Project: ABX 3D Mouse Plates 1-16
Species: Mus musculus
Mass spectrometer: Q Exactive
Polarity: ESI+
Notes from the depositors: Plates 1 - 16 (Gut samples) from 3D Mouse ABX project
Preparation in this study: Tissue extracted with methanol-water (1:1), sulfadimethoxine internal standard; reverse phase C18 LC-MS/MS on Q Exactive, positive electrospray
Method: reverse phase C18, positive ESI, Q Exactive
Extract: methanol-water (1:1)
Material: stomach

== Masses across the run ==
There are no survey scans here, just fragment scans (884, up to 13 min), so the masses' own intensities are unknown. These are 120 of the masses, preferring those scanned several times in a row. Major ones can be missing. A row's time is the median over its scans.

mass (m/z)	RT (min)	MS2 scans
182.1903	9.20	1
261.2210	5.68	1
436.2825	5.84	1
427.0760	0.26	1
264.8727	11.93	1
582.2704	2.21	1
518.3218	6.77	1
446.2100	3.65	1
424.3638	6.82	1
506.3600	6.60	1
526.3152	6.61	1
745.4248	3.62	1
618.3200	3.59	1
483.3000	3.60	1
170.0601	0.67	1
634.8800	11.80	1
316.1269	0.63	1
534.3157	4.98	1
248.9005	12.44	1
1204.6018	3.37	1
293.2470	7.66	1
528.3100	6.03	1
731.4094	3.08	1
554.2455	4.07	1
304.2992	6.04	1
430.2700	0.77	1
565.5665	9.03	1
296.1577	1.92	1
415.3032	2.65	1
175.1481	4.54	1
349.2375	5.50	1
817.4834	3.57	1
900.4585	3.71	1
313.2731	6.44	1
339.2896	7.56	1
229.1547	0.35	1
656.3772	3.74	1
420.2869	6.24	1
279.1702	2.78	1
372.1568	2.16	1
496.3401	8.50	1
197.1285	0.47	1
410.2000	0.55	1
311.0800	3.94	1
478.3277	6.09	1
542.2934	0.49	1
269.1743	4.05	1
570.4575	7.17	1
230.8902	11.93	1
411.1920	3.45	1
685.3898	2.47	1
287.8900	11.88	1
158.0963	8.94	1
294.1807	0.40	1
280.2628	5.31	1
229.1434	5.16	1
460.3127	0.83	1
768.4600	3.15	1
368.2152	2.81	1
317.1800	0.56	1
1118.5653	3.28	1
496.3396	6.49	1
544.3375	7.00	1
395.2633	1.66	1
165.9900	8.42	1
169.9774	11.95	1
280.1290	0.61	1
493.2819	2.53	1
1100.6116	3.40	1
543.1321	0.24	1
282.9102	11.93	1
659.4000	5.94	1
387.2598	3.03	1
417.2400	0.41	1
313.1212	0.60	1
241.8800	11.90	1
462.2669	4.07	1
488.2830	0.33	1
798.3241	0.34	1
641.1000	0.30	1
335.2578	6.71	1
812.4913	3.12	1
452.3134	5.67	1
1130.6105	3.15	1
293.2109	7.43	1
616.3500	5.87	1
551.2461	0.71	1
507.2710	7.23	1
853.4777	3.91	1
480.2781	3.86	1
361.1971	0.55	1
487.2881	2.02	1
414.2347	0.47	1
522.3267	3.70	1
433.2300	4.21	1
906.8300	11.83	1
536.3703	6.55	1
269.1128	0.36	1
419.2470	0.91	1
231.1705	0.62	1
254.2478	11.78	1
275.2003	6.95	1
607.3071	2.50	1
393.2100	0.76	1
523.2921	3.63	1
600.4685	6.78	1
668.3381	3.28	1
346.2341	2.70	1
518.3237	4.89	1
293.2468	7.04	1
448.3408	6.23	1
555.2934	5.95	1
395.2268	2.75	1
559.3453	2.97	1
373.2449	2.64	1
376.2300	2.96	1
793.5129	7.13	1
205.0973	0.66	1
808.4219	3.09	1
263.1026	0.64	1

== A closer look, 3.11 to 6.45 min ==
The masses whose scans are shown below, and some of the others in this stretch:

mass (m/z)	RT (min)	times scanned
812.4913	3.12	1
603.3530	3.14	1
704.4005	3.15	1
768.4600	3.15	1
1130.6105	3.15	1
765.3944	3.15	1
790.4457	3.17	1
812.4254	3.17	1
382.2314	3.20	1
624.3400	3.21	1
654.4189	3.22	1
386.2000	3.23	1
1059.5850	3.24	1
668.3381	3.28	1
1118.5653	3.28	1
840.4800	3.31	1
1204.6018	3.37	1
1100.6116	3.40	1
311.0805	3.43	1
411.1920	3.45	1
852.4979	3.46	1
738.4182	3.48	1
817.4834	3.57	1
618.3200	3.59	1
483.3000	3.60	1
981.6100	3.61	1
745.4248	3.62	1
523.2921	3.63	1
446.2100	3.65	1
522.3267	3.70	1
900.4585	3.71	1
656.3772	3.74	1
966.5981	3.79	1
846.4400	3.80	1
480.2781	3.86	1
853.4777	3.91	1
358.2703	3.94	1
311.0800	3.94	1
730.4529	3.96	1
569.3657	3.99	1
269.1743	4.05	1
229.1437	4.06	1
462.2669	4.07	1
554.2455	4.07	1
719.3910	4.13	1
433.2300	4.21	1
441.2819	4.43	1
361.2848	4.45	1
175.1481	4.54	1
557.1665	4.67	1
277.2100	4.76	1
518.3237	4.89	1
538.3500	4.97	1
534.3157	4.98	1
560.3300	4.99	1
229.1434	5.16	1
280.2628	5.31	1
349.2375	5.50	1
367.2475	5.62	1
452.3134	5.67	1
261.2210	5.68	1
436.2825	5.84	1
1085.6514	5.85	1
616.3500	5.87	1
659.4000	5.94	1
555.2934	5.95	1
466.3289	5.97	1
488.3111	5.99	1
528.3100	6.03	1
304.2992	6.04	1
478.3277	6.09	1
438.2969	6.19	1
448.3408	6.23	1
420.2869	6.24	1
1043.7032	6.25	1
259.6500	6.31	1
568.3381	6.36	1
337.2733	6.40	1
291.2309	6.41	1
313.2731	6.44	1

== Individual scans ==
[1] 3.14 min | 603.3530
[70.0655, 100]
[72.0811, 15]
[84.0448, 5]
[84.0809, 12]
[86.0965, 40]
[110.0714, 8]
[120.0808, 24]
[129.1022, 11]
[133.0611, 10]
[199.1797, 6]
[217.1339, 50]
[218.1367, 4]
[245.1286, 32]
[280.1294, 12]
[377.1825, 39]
Ion C30H47N6O7+, likely [M+H]+ of C30H46N6O7; structure open. Likely class: Polypeptides.
Peak assignments:
  m/z 377.1825 C18H25N4O5+
  m/z 280.1294 C13H18N3O4+
  m/z 245.1286 C14H17N2O2+
  m/z 217.1339 C13H17N2O+
  m/z 133.0611 C4H9N2O3+
  m/z 129.1022 C6H13N2O+
  m/z 120.0808 C8H10N+
  m/z 110.0714 C5H8N3+
  m/z 86.0965 C5H12N+
  m/z 84.0809 C5H10N+
  m/z 84.0448 C4H6NO+
  m/z 72.0811 C4H10N+
  m/z 70.0655 C4H8N+

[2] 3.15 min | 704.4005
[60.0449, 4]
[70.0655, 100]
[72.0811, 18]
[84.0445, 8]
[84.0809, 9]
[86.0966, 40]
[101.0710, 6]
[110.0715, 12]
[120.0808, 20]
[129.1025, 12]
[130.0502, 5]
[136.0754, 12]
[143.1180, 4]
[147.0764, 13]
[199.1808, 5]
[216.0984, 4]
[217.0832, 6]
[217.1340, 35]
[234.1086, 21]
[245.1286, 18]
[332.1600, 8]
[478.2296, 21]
Ion C34H54N7O9+, likely [M+H]+ of C34H53N7O9; structure open. Likely class: Polypeptides. This scan alone may not settle the call.
Ranked candidates for C34H53N7O9 [M+H]+:
  CC(C)CC(N)C(=O)N1CCCC1C(=O)NC(Cc1ccccc1)C(=O)NC(CO)C(=O)NC(CCC(N)=O)C(=O)NC(CC(C)C)C(=O)O 45%
  not listed 55%
Peak assignments:
  m/z 478.2296 C22H32N5O7+
  m/z 332.1600 C17H22N3O4+
  m/z 245.1286 C14H17N2O2+
  m/z 234.1086 C8H16N3O5+
  m/z 217.1340 C13H17N2O+
  m/z 217.0832 C9H9N6O+
  m/z 199.1808 C11H23N2O+
  m/z 147.0764 C5H11N2O3+
  m/z 143.1180 C7H15N2O+
  m/z 136.0754 C8H10NO+
  m/z 130.0502 C5H8NO3+
  m/z 129.1025 C6H13N2O+
  m/z 120.0808 C8H10N+
  m/z 110.0715 C5H8N3+
  m/z 101.0710 C4H9N2O+
  m/z 86.0966 C5H12N+
  m/z 84.0809 C5H10N+
  m/z 84.0445 C4H6NO+
  m/z 72.0811 C4H10N+
  m/z 70.0655 C4H8N+
  m/z 60.0449 C2H6NO+

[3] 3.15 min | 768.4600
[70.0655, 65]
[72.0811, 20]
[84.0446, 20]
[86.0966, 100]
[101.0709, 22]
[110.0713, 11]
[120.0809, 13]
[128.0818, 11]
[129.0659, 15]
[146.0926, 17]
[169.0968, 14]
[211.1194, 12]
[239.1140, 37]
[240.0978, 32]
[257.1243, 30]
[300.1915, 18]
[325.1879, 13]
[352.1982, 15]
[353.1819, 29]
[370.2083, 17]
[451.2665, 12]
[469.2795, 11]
Fragments with one fitting formula: 146.0926 C5H12N3O2+, 129.0659 C5H9N2O2+, 128.0818 C5H10N3O+, 120.0809 C8H10N+, 110.0713 C5H8N3+, 101.0709 C4H9N2O+, 86.0966 C5H12N+, 84.0446 C4H6NO+, 72.0811 C4H10N+, 70.0655 C4H8N+. Commonly read as 86.0966 (leucine or isoleucine immonium), 84.0446 (glutamate or glutamine fragment), 70.0655 (proline immonium), though other structures fit. No confident formula. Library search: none.

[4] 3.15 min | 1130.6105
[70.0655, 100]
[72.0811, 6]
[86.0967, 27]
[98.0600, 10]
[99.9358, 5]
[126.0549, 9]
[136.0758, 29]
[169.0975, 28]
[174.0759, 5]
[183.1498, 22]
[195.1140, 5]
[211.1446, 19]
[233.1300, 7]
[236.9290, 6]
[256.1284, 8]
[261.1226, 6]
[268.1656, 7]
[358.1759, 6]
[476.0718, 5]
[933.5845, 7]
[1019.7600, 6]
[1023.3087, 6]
Fragments with one fitting formula: 169.0975 C8H13N2O2+, 136.0758 C8H10NO+, 86.0967 C5H12N+, 72.0811 C4H10N+, 70.0655 C4H8N+. Commonly read as 136.0758 (tyrosine immonium), 86.0967 (leucine or isoleucine immonium), 70.0655 (proline immonium), though other structures fit. No confident formula. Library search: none.

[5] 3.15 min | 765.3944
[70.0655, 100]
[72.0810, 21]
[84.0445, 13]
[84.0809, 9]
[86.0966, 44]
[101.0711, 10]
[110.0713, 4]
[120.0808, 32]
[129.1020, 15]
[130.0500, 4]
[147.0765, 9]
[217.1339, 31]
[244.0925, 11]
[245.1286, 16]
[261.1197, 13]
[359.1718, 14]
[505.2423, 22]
Ion formula probably C38H53N8O9+.
Peak assignments:
  m/z 245.1286 C14H17N2O2+
  m/z 244.0925 C9H14N3O5+
  m/z 217.1339 C13H17N2O+
  m/z 147.0765 C5H11N2O3+
  m/z 130.0500 C5H8NO3+
  m/z 129.1020 C6H13N2O+
  m/z 120.0808 C8H10N+
  m/z 110.0713 C5H8N3+
  m/z 101.0711 C4H9N2O+
  m/z 86.0966 C5H12N+
  m/z 84.0809 C5H10N+
  m/z 84.0445 C4H6NO+
  m/z 72.0810 C4H10N+
  m/z 70.0655 C4H8N+

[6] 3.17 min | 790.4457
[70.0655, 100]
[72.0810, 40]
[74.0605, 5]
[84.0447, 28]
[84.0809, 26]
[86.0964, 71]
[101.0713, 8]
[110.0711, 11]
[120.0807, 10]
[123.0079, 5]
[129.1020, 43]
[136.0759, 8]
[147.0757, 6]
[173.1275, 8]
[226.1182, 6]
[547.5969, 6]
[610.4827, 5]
Ion formula probably C37H60N9O10+. This ion alone may not settle the call.
Peak assignments:
  m/z 610.4827 C35H60N7O2+
  m/z 226.1182 C10H16N3O3+
  m/z 147.0757 C5H11N2O3+
  m/z 136.0759 C8H10NO+
  m/z 129.1020 C6H13N2O+
  m/z 120.0807 C8H10N+
  m/z 110.0711 C5H8N3+
  m/z 101.0713 C4H9N2O+
  m/z 86.0964 C5H12N+
  m/z 84.0809 C5H10N+
  m/z 84.0447 C4H6NO+
  m/z 74.0605 C3H8NO+
  m/z 72.0810 C4H10N+
  m/z 70.0655 C4H8N+

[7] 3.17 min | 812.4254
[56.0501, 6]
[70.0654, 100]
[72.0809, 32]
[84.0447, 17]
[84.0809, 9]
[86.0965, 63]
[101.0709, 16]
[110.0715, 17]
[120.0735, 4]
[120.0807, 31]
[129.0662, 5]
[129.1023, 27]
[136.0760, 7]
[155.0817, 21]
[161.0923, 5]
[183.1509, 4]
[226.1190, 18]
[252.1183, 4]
Fragments with one fitting formula: 155.0817 C7H11N2O2+, 136.0760 C8H10NO+, 129.1023 C6H13N2O+, 129.0662 C5H9N2O2+, 120.0807 C8H10N+, 110.0715 C5H8N3+, 101.0709 C4H9N2O+, 86.0965 C5H12N+, 84.0809 C5H10N+, 84.0447 C4H6NO+, 72.0809 C4H10N+, 70.0654 C4H8N+, 56.0501 C3H6N+. Commonly read as 120.0807 (phenylalanine immonium), 110.0715 (histidine immonium), 86.0965 (leucine or isoleucine immonium), though other structures fit. No confident formula. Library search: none.

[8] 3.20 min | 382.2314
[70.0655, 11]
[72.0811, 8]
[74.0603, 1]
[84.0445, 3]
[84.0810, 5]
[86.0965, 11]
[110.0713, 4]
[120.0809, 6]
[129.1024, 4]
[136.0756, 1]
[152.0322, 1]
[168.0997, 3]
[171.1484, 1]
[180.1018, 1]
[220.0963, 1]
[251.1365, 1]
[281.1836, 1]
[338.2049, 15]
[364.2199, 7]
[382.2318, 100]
Ion C17H33N3NaO5+, likely [M+Na]+ of C17H33N3O5; structure open.
Peak assignments:
  m/z 382.2318 C17H33N3NaO5+ (precursor)
  m/z 364.2199 C17H31N3NaO4+ (loss of H2O)
  m/z 338.2049 C15H29N3NaO4+ (loss of C2H4O)
  m/z 281.1836 C13H26N2NaO3+
  m/z 251.1365 C11H20N2NaO3+
  m/z 180.1018 C10H14NO2+
  m/z 171.1484 C9H19N2O+
  m/z 168.0997 C7H15NNaO2+
  m/z 152.0322 C5H7NNaO3+
  m/z 136.0756 C8H10NO+
  m/z 129.1024 C6H13N2O+
  m/z 120.0809 C8H10N+
  m/z 110.0713 C5H8N3+
  m/z 86.0965 C5H12N+
  m/z 84.0810 C5H10N+
  m/z 84.0445 C4H6NO+
  m/z 74.0603 C3H8NO+
  m/z 72.0811 C4H10N+
  m/z 70.0655 C4H8N+

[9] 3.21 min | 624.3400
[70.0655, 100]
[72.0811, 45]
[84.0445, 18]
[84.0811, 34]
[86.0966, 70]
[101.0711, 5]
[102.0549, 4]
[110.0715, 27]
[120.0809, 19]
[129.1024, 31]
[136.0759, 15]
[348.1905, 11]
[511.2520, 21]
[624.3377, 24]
Fragments with one fitting formula: 136.0759 C8H10NO+, 129.1024 C6H13N2O+, 120.0809 C8H10N+, 101.0711 C4H9N2O+, 86.0966 C5H12N+, 84.0811 C5H10N+, 84.0445 C4H6NO+, 72.0811 C4H10N+, 70.0655 C4H8N+. Commonly read as 136.0759 (tyrosine immonium), 120.0809 (phenylalanine immonium), 86.0966 (leucine or isoleucine immonium), though other structures fit. No confident formula. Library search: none.

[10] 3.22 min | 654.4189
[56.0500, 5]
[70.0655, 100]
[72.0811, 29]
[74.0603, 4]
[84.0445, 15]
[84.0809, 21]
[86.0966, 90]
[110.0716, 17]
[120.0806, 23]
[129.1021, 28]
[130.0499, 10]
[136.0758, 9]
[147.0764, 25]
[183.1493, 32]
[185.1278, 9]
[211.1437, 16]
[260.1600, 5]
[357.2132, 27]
Ion C31H56N7O8+, likely [M+H]+ of C31H55N7O8; structure open. Likely class: Polypeptides.
Peak assignments:
  m/z 357.2132 C16H29N4O5+
  m/z 260.1600 C11H22N3O4+
  m/z 211.1437 C11H19N2O2+
  m/z 185.1278 C9H17N2O2+
  m/z 183.1493 C10H19N2O+
  m/z 147.0764 C5H11N2O3+
  m/z 136.0758 C8H10NO+
  m/z 130.0499 C5H8NO3+
  m/z 129.1021 C6H13N2O+
  m/z 120.0806 C8H10N+
  m/z 110.0716 C5H8N3+
  m/z 86.0966 C5H12N+
  m/z 84.0809 C5H10N+
  m/z 84.0445 C4H6NO+
  m/z 74.0603 C3H8NO+
  m/z 72.0811 C4H10N+
  m/z 70.0655 C4H8N+
  m/z 56.0500 C3H6N+

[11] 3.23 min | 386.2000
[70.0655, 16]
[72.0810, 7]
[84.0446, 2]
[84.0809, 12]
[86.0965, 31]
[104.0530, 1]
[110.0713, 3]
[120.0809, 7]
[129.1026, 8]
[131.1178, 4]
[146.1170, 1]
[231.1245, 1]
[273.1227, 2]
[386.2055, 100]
Fragments with one fitting formula: 129.1026 C6H13N2O+, 120.0809 C8H10N+, 110.0713 C5H8N3+, 86.0965 C5H12N+, 84.0809 C5H10N+, 84.0446 C4H6NO+, 72.0810 C4H10N+, 70.0655 C4H8N+. Commonly read as 120.0809 (phenylalanine immonium), 86.0965 (leucine or isoleucine immonium), 84.0809 (lysine or pipecolate immonium), though other structures fit. No confident formula. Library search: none.

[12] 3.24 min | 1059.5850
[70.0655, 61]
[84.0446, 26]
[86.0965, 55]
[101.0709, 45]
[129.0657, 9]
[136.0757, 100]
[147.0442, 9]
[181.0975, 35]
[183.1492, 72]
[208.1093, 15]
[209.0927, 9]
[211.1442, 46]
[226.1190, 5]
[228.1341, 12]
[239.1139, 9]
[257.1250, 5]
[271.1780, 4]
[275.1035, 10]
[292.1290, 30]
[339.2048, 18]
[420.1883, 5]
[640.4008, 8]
Fragments with one fitting formula: 136.0757 C8H10NO+, 129.0657 C5H9N2O2+, 101.0709 C4H9N2O+, 86.0965 C5H12N+, 84.0446 C4H6NO+, 70.0655 C4H8N+. Commonly read as 136.0757 (tyrosine immonium), 86.0965 (leucine or isoleucine immonium), 84.0446 (glutamate or glutamine fragment), though other structures fit. No confident formula. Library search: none.

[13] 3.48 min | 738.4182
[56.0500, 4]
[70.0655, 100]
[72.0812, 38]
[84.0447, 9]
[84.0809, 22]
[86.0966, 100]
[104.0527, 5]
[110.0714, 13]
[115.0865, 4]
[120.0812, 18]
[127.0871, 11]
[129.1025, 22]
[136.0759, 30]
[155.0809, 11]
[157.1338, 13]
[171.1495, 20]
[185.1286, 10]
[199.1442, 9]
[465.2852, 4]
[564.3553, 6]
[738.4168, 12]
Ion C36H57N7NaO8+, likely [M+Na]+ of C36H57N7O8; structure open. Likely class: Polypeptides. This ion alone may not settle the call.
Peak assignments:
  m/z 738.4168 C36H57N7NaO8+ (precursor)
  m/z 199.1442 C10H19N2O2+
  m/z 185.1286 C9H17N2O2+
  m/z 171.1495 C9H19N2O+
  m/z 157.1338 C8H17N2O+
  m/z 155.0809 C7H11N2O2+
  m/z 136.0759 C8H10NO+
  m/z 129.1025 C6H13N2O+
  m/z 127.0871 C6H11N2O+
  m/z 120.0812 C8H10N+
  m/z 115.0865 C5H11N2O+
  m/z 110.0714 C5H8N3+
  m/z 86.0966 C5H12N+
  m/z 84.0809 C5H10N+
  m/z 84.0447 C4H6NO+
  m/z 72.0812 C4H10N+
  m/z 70.0655 C4H8N+
  m/z 56.0500 C3H6N+

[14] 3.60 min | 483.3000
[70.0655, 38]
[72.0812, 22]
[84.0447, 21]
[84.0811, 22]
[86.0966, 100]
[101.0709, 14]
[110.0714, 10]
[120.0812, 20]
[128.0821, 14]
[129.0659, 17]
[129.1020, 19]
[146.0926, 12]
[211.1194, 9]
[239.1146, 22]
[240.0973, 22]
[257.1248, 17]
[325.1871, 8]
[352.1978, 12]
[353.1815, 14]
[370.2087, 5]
Fragments with one fitting formula: 146.0926 C5H12N3O2+, 129.0659 C5H9N2O2+, 128.0821 C5H10N3O+, 120.0812 C8H10N+, 110.0714 C5H8N3+, 101.0709 C4H9N2O+, 86.0966 C5H12N+, 84.0811 C5H10N+, 84.0447 C4H6NO+, 72.0812 C4H10N+, 70.0655 C4H8N+. Commonly read as 120.0812 (phenylalanine immonium), 86.0966 (leucine or isoleucine immonium), 84.0811 (lysine or pipecolate immonium), though other structures fit. Tentative formulas, best first: C24H43N4O4S+, score 0.15. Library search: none.

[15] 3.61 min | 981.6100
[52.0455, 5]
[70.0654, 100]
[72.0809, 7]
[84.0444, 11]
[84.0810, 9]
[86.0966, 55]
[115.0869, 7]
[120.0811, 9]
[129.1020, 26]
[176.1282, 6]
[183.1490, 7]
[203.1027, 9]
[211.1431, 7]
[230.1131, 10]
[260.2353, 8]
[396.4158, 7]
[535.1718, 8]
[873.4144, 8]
Ion C45H81N12O12+, likely [M+H]+ of C45H80N12O12; structure open. This scan alone may not settle the call.
Ranked candidates for C45H80N12O12 [M+H]+:
  CC(C)CC(NC(=O)C(N)CCCN=C(N)N)C(=O)NC(CC(C)C)C(=O)NC(CC(C)C)C(=O)N1CCCC1C(=O)NCC(=O)NC(CCC(=O)O)C(=O)NC(CC(C)C)C(=O)NC(C)C(=O)O 11%
  not listed 89%
Peak assignments:
  m/z 230.1131 C9H16N3O4+
  m/z 203.1027 C8H15N2O4+
  m/z 183.1490 C10H19N2O+
  m/z 176.1282 C8H18NO3+
  m/z 129.1020 C6H13N2O+
  m/z 120.0811 C8H10N+
  m/z 115.0869 C5H11N2O+
  m/z 86.0966 C5H12N+
  m/z 84.0810 C5H10N+
  m/z 84.0444 C4H6NO+
  m/z 72.0809 C4H10N+
  m/z 70.0654 C4H8N+

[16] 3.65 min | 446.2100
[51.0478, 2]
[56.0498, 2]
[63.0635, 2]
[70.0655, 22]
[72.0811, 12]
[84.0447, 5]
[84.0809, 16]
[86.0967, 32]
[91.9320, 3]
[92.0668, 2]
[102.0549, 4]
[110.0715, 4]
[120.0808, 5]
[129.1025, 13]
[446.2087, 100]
Tentative formulas, best first: C23H32N3O4S+, score 0.66. Top candidate: [M+H]+ of C23H31N3O4S. Assuming C23H32N3O4S+: fragment formulas: 129.1025 C6H13N2O+, 120.0808 C8H10N+, 110.0715 C5H8N3+, 102.0549 C4H8NO2+, 86.0967 C5H12N+, 84.0809 C5H10N+, 84.0447 C4H6NO+, 72.0811 C4H10N+, 70.0655 C4H8N+, 56.0498 C3H6N+. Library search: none.

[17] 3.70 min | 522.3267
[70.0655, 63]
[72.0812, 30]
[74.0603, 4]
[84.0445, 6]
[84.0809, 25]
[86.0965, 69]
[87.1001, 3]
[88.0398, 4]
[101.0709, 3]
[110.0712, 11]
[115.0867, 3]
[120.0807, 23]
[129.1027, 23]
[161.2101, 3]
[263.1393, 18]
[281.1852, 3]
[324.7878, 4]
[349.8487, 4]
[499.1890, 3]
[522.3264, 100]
Fragments with one fitting formula: 129.1027 C6H13N2O+, 120.0807 C8H10N+, 110.0712 C5H8N3+, 88.0398 C3H6NO2+, 86.0965 C5H12N+, 84.0809 C5H10N+, 84.0445 C4H6NO+, 74.0603 C3H8NO+, 72.0812 C4H10N+, 70.0655 C4H8N+. Commonly read as 120.0807 (phenylalanine immonium), 110.0712 (histidine immonium), 86.0965 (leucine or isoleucine immonium), though other structures fit. No confident formula. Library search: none.

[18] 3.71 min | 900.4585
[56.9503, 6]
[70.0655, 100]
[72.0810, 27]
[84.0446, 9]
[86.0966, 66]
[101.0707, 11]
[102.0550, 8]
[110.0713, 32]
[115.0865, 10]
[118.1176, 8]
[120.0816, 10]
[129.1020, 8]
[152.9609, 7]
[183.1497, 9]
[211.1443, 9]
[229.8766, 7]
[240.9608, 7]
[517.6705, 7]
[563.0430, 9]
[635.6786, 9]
Ion C44H63N9NaO10+, likely [M+Na]+ of C44H63N9O10; structure open. This ion alone may not settle the call.
Peak assignments:
  m/z 211.1443 C11H19N2O2+
  m/z 183.1497 C10H19N2O+
  m/z 129.1020 C6H13N2O+
  m/z 120.0816 C8H10N+
  m/z 115.0865 C5H11N2O+
  m/z 110.0713 C5H8N3+
  m/z 102.0550 C4H8NO2+
  m/z 101.0707 C4H9N2O+
  m/z 86.0966 C5H12N+
  m/z 84.0446 C4H6NO+
  m/z 72.0810 C4H10N+
  m/z 70.0655 C4H8N+

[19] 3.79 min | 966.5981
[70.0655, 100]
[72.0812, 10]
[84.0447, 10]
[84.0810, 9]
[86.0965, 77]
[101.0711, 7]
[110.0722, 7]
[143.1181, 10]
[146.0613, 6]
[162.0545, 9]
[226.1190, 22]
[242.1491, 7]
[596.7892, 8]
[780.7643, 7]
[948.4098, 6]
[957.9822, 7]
Fragments with one fitting formula: 143.1181 C7H15N2O+, 101.0711 C4H9N2O+, 86.0965 C5H12N+, 84.0810 C5H10N+, 84.0447 C4H6NO+, 72.0812 C4H10N+, 70.0655 C4H8N+. Commonly read as 86.0965 (leucine or isoleucine immonium), 70.0655 (proline immonium), though other structures fit. No confident formula. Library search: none.

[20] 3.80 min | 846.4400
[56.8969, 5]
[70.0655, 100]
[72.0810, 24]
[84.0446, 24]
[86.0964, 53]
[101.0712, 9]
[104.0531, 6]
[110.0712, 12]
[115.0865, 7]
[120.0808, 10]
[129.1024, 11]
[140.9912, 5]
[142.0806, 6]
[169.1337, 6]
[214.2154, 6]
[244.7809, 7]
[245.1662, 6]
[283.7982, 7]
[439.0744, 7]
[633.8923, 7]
Fragments with one fitting formula: 169.1337 C9H17N2O+, 129.1024 C6H13N2O+, 120.0808 C8H10N+, 115.0865 C5H11N2O+, 110.0712 C5H8N3+, 101.0712 C4H9N2O+, 86.0964 C5H12N+, 84.0446 C4H6NO+, 72.0810 C4H10N+, 70.0655 C4H8N+. Commonly read as 86.0964 (leucine or isoleucine immonium), 84.0446 (glutamate or glutamine fragment), 70.0655 (proline immonium), though other structures fit. No confident formula. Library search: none.

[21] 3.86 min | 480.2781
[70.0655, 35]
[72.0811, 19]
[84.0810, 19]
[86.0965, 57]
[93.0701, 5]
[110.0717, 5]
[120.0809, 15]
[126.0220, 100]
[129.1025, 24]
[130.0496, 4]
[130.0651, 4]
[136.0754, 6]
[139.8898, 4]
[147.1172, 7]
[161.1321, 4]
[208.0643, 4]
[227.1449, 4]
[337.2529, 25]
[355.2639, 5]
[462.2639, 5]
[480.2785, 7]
Fragments with one fitting formula: 147.1172 C11H15+, 129.1025 C6H13N2O+, 120.0809 C8H10N+, 86.0965 C5H12N+, 84.0810 C5H10N+, 72.0811 C4H10N+, 70.0655 C4H8N+. Commonly read as 120.0809 (phenylalanine immonium), 86.0965 (leucine or isoleucine immonium), 84.0810 (lysine or pipecolate immonium), though other structures fit. No confident formula. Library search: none.

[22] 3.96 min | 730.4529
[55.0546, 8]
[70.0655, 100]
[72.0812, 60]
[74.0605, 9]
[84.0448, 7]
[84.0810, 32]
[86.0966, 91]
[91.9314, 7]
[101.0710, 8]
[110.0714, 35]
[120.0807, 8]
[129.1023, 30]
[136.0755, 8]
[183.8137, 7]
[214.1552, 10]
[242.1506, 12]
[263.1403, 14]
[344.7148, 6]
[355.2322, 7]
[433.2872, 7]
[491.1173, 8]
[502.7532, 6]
Fragments with one fitting formula: 129.1023 C6H13N2O+, 120.0807 C8H10N+, 110.0714 C5H8N3+, 101.0710 C4H9N2O+, 86.0966 C5H12N+, 84.0810 C5H10N+, 84.0448 C4H6NO+, 74.0605 C3H8NO+, 72.0812 C4H10N+, 70.0655 C4H8N+, 55.0546 C4H7+. Commonly read as 110.0714 (histidine immonium), 86.0966 (leucine or isoleucine immonium), 84.0810 (lysine or pipecolate immonium), though other structures fit. No confident formula. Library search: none.

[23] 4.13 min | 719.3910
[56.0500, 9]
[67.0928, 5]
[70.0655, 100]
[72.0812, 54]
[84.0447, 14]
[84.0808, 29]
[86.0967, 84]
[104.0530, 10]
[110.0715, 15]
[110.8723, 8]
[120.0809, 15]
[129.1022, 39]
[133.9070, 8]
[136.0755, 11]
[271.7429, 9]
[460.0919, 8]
Fragments with one fitting formula: 120.0809 C8H10N+, 110.0715 C5H8N3+, 86.0967 C5H12N+, 84.0808 C5H10N+, 84.0447 C4H6NO+, 72.0812 C4H10N+, 70.0655 C4H8N+, 56.0500 C3H6N+. Commonly read as 120.0809 (phenylalanine immonium), 110.0715 (histidine immonium), 86.0967 (leucine or isoleucine immonium), though other structures fit. Tentative formulas, best first: C41H55N2O9+, score 0.08. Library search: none.

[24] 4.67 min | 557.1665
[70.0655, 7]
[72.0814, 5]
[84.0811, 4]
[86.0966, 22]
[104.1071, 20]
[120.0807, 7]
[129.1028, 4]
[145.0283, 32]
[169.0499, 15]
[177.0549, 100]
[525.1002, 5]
Fragments with one fitting formula: 120.0807 C8H10N+, 104.1071 C5H14NO+, 86.0966 C5H12N+, 70.0655 C4H8N+. Commonly read as 104.1071 (choline), 86.0966 (leucine or isoleucine immonium), though other structures fit. No confident formula. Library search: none.

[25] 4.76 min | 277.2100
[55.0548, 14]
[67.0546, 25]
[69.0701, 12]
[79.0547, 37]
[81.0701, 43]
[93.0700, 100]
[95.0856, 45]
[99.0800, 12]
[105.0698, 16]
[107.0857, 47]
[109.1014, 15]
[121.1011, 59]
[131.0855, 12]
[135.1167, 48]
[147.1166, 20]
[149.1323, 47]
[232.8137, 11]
Fragments with one fitting formula: 69.0701 C5H9+, 67.0546 C5H7+, 55.0548 C4H7+. No confident formula. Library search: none.

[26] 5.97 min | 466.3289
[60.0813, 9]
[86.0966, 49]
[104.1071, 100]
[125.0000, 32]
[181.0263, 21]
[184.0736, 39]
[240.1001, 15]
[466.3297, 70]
Lipid LPC O-15:1 (C23H48NO6P, [M+H]+); chains and positions are not fixed.
Peak assignments:
  m/z 466.3297 C23H49NO6P+ (precursor)
  m/z 240.1001 C8H19NO5P+
  m/z 184.0736 C5H15NO4P+
  m/z 181.0263 C5H10O5P+
  m/z 125.0000 C2H6O4P+
  m/z 104.1071 C5H14NO+
  m/z 86.0966 C5H12N+
  m/z 60.0813 C3H10N+

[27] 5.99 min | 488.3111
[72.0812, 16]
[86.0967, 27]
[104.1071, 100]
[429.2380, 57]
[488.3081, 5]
Appears at about the same time as scan 26, and together they fit one molecule, C23H48NO6P, as [M+H]+ there and [M+Na]+ here. So this ion is probably C23H48NNaO6P+.
Peak assignments:
  m/z 488.3081 C23H48NNaO6P+ (precursor)
  m/z 429.2380 C20H39NaO6P+ (loss of C3H9N)
  m/z 104.1071 C5H14NO+
  m/z 86.0967 C5H12N+
  m/z 72.0812 C4H10N+

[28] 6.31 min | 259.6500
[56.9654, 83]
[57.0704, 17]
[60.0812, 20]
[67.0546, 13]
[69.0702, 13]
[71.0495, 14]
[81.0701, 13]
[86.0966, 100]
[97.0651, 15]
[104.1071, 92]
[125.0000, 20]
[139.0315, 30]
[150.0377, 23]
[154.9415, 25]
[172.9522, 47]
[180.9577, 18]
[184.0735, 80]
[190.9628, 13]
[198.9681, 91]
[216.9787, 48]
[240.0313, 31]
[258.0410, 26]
Fragments with one fitting formula: 57.0704 C4H9+. No confident formula. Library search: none.

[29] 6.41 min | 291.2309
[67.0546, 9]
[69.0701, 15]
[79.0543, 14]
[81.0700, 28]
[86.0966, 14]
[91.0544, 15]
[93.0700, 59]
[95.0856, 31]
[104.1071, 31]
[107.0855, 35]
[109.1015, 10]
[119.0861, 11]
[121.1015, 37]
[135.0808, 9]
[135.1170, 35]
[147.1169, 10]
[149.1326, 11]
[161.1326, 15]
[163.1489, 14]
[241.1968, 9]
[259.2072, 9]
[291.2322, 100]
Fragments with one fitting formula: 163.1489 C12H19+, 161.1326 C12H17+, 149.1326 C11H17+, 147.1169 C11H15+, 135.1170 C10H15+, 135.0808 C9H11O+, 121.1015 C9H13+, 119.0861 C9H11+, 109.1015 C8H13+, 107.0855 C8H11+, 95.0856 C7H11+, 93.0700 C7H9+, 91.0544 C7H7+, 86.0966 C5H12N+, 81.0700 C6H9+, 79.0543 C6H7+, 69.0701 C5H9+, 67.0546 C5H7+. Commonly read as 91.0544 (benzyl or tropylium), 86.0966 (leucine or isoleucine immonium), though other structures fit. No confident formula. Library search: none.

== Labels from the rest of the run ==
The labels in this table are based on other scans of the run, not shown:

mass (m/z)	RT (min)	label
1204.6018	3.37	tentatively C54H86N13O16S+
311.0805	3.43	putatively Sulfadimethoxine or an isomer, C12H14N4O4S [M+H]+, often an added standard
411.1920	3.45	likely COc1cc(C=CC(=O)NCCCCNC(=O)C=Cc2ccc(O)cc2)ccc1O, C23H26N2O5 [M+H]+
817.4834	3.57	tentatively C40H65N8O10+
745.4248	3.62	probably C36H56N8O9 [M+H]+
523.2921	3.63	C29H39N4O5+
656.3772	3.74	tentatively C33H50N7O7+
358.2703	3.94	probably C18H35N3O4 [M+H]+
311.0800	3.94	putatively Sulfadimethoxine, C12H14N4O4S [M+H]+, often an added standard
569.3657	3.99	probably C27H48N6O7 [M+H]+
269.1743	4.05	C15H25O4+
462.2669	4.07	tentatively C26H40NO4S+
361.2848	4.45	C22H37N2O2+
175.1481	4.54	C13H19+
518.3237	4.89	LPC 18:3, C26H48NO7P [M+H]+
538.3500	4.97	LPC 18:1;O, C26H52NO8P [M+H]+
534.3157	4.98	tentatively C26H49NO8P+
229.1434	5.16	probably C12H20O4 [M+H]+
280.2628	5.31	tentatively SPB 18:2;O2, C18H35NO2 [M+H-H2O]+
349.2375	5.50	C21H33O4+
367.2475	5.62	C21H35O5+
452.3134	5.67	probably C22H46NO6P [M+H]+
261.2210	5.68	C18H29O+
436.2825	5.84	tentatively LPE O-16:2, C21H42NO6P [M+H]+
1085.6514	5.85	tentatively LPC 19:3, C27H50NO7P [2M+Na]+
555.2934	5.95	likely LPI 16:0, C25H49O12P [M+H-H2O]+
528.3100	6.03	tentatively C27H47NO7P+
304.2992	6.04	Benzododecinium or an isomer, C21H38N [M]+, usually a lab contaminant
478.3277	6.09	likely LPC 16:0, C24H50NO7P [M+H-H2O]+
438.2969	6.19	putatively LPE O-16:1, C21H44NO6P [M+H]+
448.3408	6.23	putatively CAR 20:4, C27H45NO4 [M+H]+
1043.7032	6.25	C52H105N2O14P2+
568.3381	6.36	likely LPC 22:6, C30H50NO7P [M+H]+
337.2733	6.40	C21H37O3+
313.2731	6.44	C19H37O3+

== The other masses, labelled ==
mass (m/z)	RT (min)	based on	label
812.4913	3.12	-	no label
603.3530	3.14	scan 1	probably C30H46N6O7 [M+H]+
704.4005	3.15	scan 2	probably C34H53N7O9 [M+H]+
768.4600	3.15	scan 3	no label
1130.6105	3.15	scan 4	no label
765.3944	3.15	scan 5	tentatively C38H53N8O9+
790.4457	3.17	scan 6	tentatively C37H60N9O10+
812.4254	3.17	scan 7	no label
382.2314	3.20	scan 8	probably C17H33N3O5 [M+Na]+
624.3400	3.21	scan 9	no label
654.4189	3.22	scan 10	probably C31H55N7O8 [M+H]+
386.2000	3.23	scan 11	no label
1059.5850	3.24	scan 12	no label
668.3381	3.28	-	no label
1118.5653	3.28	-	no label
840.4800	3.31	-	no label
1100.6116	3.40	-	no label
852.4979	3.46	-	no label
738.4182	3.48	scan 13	probably C36H57N7O8 [M+Na]+
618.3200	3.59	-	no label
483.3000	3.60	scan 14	no label
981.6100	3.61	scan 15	probably C45H80N12O12 [M+H]+
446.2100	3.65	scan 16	no label
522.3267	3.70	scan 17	no label
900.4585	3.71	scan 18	probably C44H63N9O10 [M+Na]+
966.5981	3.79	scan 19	no label
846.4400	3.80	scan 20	no label
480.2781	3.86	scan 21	no label
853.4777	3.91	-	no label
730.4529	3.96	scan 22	no label
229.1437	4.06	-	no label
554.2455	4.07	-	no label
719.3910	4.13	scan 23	no label
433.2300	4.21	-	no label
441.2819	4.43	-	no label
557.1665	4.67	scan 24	no label
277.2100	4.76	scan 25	no label
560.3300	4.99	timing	probably [M+Na]+ of the molecule that gives 538.3500 (LPC 18:1;O)
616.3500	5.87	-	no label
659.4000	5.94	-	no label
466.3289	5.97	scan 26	LPC O-15:1, C23H48NO6P [M+H]+
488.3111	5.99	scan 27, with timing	probably [M+Na]+ of the molecule that gives 466.3289 (LPC O-15:1)
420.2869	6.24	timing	probably [M+H-H2O]+ of the molecule that gives 438.2969 (putatively LPE O-16:1)
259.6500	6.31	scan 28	no label
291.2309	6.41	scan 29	no label

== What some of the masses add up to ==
- At 4.97 min, 2 masses probably come from one molecule, LPC 18:1;O (C26H52NO8P): 538.3500 [M+H]+ and 560.3300 [M+Na]+.
- At 5.97 min, 2 masses probably come from one molecule, LPC O-15:1 (C23H48NO6P): 466.3289 [M+H]+ and 488.3111 [M+Na]+.
- At 6.19 min, 2 masses probably come from one molecule, putatively LPE O-16:1 (C21H44NO6P): 438.2969 [M+H]+ and 420.2869 [M+H-H2O]+.